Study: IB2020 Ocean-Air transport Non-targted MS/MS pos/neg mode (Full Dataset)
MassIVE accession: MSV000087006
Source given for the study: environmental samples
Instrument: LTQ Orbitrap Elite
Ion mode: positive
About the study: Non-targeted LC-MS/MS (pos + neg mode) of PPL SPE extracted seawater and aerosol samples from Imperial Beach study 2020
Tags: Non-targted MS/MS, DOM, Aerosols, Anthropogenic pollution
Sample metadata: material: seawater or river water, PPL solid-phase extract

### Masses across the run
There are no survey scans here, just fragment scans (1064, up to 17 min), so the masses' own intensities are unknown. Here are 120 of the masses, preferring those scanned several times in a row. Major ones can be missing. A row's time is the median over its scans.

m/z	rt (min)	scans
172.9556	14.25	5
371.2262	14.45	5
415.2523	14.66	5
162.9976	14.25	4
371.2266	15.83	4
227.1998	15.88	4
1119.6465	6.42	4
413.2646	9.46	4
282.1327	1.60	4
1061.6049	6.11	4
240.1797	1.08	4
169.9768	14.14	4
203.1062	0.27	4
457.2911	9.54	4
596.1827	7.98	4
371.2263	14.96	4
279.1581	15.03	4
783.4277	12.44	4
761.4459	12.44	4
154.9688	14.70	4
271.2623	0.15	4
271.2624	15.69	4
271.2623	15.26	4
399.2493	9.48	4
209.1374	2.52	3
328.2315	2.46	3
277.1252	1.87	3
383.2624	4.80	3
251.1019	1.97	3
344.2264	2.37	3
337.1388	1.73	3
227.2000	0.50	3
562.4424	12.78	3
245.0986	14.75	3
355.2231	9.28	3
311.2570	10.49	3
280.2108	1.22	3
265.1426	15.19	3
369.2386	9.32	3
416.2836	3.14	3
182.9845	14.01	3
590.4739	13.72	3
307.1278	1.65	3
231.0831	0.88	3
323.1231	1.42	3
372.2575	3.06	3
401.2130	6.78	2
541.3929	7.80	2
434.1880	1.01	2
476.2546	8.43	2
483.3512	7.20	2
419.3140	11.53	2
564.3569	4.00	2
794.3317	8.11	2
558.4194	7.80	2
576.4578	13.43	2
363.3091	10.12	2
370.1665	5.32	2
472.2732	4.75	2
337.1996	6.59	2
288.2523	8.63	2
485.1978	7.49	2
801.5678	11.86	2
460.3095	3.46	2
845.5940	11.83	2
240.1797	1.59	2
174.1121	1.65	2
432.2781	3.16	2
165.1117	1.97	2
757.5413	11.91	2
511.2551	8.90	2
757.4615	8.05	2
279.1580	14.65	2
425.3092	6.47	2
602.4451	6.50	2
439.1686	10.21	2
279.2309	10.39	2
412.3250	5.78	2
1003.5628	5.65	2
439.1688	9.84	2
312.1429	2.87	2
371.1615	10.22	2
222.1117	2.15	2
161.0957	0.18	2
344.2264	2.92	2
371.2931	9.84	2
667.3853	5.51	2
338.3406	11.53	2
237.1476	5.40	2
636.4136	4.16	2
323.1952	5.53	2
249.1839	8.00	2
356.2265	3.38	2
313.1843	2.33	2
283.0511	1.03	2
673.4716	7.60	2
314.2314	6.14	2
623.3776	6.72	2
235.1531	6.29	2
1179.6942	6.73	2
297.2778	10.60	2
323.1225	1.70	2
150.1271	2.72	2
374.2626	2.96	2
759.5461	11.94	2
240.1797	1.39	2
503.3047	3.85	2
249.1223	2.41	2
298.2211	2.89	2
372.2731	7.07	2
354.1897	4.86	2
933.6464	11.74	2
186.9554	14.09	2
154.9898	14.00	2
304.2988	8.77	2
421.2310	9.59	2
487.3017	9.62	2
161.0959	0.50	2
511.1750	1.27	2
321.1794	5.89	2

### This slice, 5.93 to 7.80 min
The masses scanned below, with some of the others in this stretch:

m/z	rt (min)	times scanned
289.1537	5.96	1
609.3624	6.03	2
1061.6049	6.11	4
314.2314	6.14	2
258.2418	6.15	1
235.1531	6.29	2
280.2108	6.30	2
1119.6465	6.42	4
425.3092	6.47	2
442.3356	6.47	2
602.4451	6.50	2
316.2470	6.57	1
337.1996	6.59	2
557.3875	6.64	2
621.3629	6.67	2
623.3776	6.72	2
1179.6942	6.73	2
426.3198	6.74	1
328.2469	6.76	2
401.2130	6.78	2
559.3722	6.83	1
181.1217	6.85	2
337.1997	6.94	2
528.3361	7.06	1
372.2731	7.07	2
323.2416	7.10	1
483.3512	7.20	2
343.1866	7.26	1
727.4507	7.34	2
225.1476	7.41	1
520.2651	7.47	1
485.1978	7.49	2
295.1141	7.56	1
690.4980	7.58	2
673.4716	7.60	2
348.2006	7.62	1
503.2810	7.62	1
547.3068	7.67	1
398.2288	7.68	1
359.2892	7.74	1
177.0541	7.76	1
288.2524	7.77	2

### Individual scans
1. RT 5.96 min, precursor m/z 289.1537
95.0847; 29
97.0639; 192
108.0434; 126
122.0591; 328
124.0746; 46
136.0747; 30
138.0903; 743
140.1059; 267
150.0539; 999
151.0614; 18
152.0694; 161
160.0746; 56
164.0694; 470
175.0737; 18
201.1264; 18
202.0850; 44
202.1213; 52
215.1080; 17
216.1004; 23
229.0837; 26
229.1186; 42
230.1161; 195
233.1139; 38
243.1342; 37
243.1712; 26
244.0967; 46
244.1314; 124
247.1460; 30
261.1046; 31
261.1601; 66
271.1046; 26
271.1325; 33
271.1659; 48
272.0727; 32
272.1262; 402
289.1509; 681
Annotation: Composition C16H21N2O3+; not identified further.
Assigned peaks: 289.1509 = C16H21N2O3+ (precursor); 272.1262 = C16H18NO3+; 244.1314 = C15H18NO2+; 230.1161 = C14H16NO2+; 202.1213 = C13H16NO+; 202.0850 = C12H12NO2+; 164.0694 = C9H10NO2+; 160.0746 = C10H10NO+; 152.0694 = C8H10NO2+; 150.0539 = C8H8NO2+; 140.1059 = C8H14NO+; 138.0903 = C8H12NO+; 124.0746 = C7H10NO+; 122.0591 = C7H8NO+; 108.0434 = C6H6NO+; 97.0639 = C6H9O+

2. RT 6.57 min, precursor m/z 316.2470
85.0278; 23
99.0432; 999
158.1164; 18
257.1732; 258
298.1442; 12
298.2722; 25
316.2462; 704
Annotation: Composition C17H34NO4+; not identified further.
Assigned peaks: 316.2462 = C17H34NO4+ (precursor); 257.1732 = C14H25O4+; 99.0432 = C5H7O2+

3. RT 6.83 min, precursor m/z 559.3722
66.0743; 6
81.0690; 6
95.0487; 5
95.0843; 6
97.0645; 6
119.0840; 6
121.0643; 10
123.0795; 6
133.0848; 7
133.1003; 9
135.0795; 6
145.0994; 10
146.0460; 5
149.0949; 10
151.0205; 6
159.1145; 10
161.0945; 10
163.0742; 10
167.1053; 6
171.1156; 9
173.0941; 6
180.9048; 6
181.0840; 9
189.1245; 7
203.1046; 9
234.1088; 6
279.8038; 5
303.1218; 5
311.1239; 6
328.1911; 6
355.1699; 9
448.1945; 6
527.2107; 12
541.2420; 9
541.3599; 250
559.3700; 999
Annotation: Best ion formula, uncertain: C32H51N2O6+.
Assigned peaks: 559.3700 = C32H51N2O6+ (precursor); 541.3599 = C32H49N2O5+; 149.0949 = C10H13O+; 121.0643 = C8H9O+

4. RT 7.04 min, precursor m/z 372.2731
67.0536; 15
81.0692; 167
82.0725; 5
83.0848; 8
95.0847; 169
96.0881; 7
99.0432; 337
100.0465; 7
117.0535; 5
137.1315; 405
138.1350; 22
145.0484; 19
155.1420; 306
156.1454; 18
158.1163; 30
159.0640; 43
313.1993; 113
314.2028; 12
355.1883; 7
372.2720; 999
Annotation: Composition C20H38NO5+; not identified further.
Assigned peaks: 372.2720 = C20H38NO5+ (precursor); 313.1993 = C17H29O5+; 159.0640 = C7H11O4+; 158.1163 = C8H16NO2+; 155.1420 = C10H19O+; 145.0484 = C6H9O4+; 137.1315 = C10H17+; 99.0432 = C5H7O2+; 95.0847 = C7H11+; 81.0692 = C6H9+

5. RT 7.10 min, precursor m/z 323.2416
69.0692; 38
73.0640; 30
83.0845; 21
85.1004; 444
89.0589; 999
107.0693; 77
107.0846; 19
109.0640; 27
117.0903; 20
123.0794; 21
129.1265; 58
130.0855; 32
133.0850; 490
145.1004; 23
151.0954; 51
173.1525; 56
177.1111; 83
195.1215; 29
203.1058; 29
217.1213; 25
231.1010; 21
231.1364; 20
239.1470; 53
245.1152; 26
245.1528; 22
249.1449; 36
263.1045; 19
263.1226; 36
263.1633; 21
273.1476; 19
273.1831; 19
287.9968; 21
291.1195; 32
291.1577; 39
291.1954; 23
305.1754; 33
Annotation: Likely formula C16H34O6 ([M+H]+, ion C16H35O6+). Class: Organooxygen compounds.
Assigned peaks: 239.1470 = C10H23O6+; 177.1111 = C8H17O4+; 173.1525 = C10H21O2+; 151.0954 = C6H15O4+; 133.0850 = C6H13O3+; 129.1265 = C8H17O+; 107.0693 = C4H11O3+; 89.0589 = C4H9O2+; 85.1004 = C6H13+
Chance of each structure for C16H34O6 [M+H]+: 2-[2-[2-[2-(2-hexoxyethoxy)ethoxy]ethoxy]ethoxy]ethanol, CCCCCCOCCOCCOCCOCCOCCO (0.49); CC(C)CCCOCCOCCOCCOCCOCCO (0.13); CCC(C)CCOCCOCCOCCOCCOCCO (0.10); not listed (0.28)

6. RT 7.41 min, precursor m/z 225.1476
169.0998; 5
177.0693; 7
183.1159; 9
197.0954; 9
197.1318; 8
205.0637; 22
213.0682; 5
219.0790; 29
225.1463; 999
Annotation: Composition C13H21O3+; not identified further. A better scan would help confirm this.

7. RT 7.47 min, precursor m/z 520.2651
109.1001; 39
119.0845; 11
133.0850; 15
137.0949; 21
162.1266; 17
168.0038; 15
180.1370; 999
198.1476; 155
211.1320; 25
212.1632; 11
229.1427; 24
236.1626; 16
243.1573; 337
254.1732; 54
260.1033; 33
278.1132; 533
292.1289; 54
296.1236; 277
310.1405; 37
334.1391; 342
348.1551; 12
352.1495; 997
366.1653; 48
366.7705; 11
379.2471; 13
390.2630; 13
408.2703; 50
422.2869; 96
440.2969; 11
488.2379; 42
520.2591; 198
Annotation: Formula candidates: C24H43NO9P+, score 0.78. If right, neutral C24H42NO9P, [M+H]+. Assuming C24H43NO9P+: assigned ions: 488.2379 C23H39NO8P+, 422.2869 C24H40NO5+, 408.2703 C23H38NO5+, 366.1653 C15H29NO7P+, 352.1495 C14H27NO7P+, 334.1391 C14H25NO6P+, 296.1236 C11H23NO6P+, 292.1289 C12H23NO5P+, 278.1132 C11H21NO5P+, 254.1732 C14H24NO3+, 243.1573 C13H23O4+, 198.1476 C11H20NO2+, 180.1370 C11H18NO+.

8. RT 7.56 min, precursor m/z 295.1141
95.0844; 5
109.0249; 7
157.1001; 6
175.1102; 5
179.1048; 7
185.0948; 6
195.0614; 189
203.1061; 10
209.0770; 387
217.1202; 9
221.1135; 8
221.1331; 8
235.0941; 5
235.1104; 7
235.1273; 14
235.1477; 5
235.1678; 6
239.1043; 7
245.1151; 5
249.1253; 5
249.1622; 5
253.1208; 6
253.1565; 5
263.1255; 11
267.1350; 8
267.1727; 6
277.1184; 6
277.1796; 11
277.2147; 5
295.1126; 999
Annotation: Likely formula C13H20O6 ([M+Na]+, ion C13H20NaO6+).
Assigned peaks: 295.1126 = C13H20NaO6+ (precursor); 209.0770 = C9H14NaO4+; 195.0614 = C8H12NaO4+
Chance of each structure for C13H20O6 [M+Na]+: CCC1CC(=O)OC(C)CC(=O)OC(C)CC(=O)O1 (0.17); CC1CCC(=O)OC(C)CC(=O)OC(C)CC(=O)O1 (in silico) (0.11); not listed (0.72)

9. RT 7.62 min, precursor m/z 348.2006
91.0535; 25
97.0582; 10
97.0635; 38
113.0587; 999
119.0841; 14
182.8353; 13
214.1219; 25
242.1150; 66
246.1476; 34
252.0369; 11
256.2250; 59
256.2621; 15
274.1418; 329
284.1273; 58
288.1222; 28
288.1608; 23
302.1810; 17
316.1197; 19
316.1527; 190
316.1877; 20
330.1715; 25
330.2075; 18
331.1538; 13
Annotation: Best ion formula, uncertain: C16H30NO7+.
Assigned peaks: 113.0587 = C6H9O2+
Chance of each structure for C16H26O7 [M+NH4]+: Tetraethylene glycol dimethacrylate, C=C(C)C(=O)OCCOCCOCCOCCOC(=O)C(=C)C (0.44); not listed (0.56)

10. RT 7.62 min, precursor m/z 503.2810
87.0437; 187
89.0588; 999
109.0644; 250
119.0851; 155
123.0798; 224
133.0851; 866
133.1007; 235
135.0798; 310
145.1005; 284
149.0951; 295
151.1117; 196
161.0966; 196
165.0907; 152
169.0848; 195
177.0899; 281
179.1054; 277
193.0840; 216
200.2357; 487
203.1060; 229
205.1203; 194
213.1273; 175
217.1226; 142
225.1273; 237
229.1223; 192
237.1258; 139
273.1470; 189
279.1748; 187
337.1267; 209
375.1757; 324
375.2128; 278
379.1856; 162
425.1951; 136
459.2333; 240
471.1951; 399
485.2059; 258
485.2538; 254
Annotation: Likely formula C23H44O10 ([M+Na]+, ion C23H44NaO10+). Another ion of the same compound would help confirm this.
Assigned peaks: 375.2128 = C22H31O5+; 273.1470 = C17H21O3+; 237.1258 = C17H17O+; 205.1203 = C13H17O2+; 203.1060 = C13H15O2+; 193.0840 = C11H13O3+; 179.1054 = C11H15O2+; 177.0899 = C11H13O2+; 169.0848 = C9H13O3+; 149.0951 = C10H13O+; 145.1005 = C11H13+; 135.0798 = C9H11O+; 133.1007 = C10H13+; 133.0851 = C6H13O3+; 123.0798 = C8H11O+; 119.0851 = C9H11+; 109.0644 = C7H9O+; 89.0588 = C4H9O2+; 87.0437 = C4H7O2+

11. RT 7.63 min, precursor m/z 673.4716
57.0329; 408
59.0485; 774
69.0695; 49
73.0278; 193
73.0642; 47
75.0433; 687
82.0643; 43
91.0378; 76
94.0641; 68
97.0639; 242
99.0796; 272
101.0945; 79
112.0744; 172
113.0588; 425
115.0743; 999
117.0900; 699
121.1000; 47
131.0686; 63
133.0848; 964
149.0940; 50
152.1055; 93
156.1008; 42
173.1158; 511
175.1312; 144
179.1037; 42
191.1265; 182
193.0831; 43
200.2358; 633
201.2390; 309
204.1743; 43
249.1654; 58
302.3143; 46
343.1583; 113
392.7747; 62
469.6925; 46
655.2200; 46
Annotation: Best ion formula, uncertain: C33H69O13+.
Assigned peaks: 191.1265 = C9H19O4+; 175.1312 = C9H19O3+; 173.1158 = C9H17O3+; 149.0940 = C10H13O+; 133.0848 = C6H13O3+; 131.0686 = C6H11O3+; 121.1000 = C9H13+; 117.0900 = C6H13O2+; 115.0743 = C6H11O2+; 113.0588 = C6H9O2+; 101.0945 = C6H13O+; 99.0796 = C6H11O+; 97.0639 = C6H9O+; 91.0378 = C3H7O3+; 75.0433 = C3H7O2+; 73.0642 = C4H9O+; 73.0278 = C3H5O2+; 69.0695 = C5H9+; 59.0485 = C3H7O+; 57.0329 = C3H5O+
Chance of each structure for C33H68O13 [M+H]+: CC(COCC(C)OC(C)COCC(C)OC(C)CO)OCC(O)COCC(C)OCC(C)OC(C)COCC(C)OC(C)CO (0.18); CC(O)COC(C)COC(C)COC(C)COC(C)COC(C)COC(C)COC(C)COC(C)COC(C)COCC(O)CO (in silico) (0.04); CC(CO)OCC(C)OCC(C)OCC(C)OCC(C)OCC(C)OCC(C)OCC(C)OCC(C)OCC(C)OCC(O)CO (in silico) (0.04); not listed (0.74)

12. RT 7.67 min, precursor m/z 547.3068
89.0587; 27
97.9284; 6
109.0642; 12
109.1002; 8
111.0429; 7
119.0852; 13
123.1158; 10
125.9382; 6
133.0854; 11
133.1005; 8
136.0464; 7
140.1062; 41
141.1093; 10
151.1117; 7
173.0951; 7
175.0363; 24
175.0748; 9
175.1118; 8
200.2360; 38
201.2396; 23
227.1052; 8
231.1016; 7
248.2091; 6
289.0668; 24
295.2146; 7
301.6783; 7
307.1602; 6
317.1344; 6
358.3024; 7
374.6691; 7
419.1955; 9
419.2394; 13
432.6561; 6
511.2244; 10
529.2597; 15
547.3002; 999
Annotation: Low-mass fragments fit 140.1062 C8H14NO+, 133.1005 C10H13+, 123.1158 C9H15+, 111.0429 C6H7O2+, 109.1002 C8H13+, 109.0642 C7H9O+, 89.0587 C4H9O2+. Often a marker: 89.0587 (polyethylene glycol unit); isomers are possible.

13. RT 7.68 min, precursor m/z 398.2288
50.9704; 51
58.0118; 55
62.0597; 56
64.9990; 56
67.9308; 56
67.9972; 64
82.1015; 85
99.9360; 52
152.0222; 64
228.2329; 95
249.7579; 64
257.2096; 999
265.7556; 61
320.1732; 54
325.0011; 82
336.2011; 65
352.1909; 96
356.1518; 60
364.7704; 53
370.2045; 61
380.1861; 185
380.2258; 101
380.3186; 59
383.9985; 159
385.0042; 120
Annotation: lysophosphatidylethanolamine; LPE 12:0; C17H36NO7P; [M+H]+.
Assigned peaks: 257.2096 = C15H29O3+; 62.0597 = C2H8NO+

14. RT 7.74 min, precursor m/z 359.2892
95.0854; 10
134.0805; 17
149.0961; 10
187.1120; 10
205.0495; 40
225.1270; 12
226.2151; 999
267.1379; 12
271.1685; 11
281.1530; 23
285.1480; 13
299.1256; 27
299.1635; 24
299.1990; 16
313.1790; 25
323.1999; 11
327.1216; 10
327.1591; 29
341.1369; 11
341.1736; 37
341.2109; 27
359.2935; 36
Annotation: Formula candidates: C19H39N2O4+, score 0.24.

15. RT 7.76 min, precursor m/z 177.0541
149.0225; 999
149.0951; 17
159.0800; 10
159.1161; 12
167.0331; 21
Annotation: Composition C10H9O3+; not identified further.
Assigned peaks: 149.0225 = C8H5O3+

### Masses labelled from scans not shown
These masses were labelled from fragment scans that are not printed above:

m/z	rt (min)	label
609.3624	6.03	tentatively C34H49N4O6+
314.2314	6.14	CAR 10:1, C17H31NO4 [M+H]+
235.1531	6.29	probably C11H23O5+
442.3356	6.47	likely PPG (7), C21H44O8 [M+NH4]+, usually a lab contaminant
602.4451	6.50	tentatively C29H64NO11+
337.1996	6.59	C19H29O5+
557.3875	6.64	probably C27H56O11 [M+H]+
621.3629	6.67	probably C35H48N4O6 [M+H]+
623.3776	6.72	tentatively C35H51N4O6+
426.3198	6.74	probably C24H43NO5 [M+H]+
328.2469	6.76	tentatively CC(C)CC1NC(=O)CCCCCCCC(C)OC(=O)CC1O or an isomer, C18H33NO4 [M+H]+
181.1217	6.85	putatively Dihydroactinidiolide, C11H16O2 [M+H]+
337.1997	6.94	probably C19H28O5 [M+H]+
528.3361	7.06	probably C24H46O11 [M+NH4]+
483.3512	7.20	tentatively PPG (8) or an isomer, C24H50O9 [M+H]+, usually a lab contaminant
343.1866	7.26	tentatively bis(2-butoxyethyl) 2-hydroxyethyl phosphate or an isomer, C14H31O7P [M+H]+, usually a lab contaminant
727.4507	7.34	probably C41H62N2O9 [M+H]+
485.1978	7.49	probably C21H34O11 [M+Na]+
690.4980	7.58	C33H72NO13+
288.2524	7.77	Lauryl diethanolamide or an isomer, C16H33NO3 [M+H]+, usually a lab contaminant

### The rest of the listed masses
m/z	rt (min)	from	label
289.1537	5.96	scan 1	C16H21N2O3+
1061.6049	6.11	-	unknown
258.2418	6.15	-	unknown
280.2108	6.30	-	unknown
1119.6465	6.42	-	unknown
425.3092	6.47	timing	probably [M+H]+ of the molecule that gives 442.3356 (likely PPG (7)), usually a lab contaminant
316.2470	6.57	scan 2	C17H34NO4+
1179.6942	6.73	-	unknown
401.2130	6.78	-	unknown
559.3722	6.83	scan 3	tentatively C32H51N2O6+
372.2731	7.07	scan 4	C20H38NO5+
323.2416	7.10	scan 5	probably C16H34O6 [M+H]+
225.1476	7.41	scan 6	probably C13H21O3+
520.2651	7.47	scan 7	unknown
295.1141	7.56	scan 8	probably C13H20O6 [M+Na]+
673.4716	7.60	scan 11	tentatively C33H69O13+
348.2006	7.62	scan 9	tentatively C16H30NO7+
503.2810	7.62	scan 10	probably C23H44O10 [M+Na]+
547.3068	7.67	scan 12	unknown
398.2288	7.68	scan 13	LPE 12:0, C17H36NO7P [M+H]+
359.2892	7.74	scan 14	unknown
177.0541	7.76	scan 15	C10H9O3+

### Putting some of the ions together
- At 6.47 min, 2 masses probably come from one molecule, likely PPG (7) (C21H44O8), usually a lab contaminant: 442.3356 [M+NH4]+ and 425.3092 [M+H]+.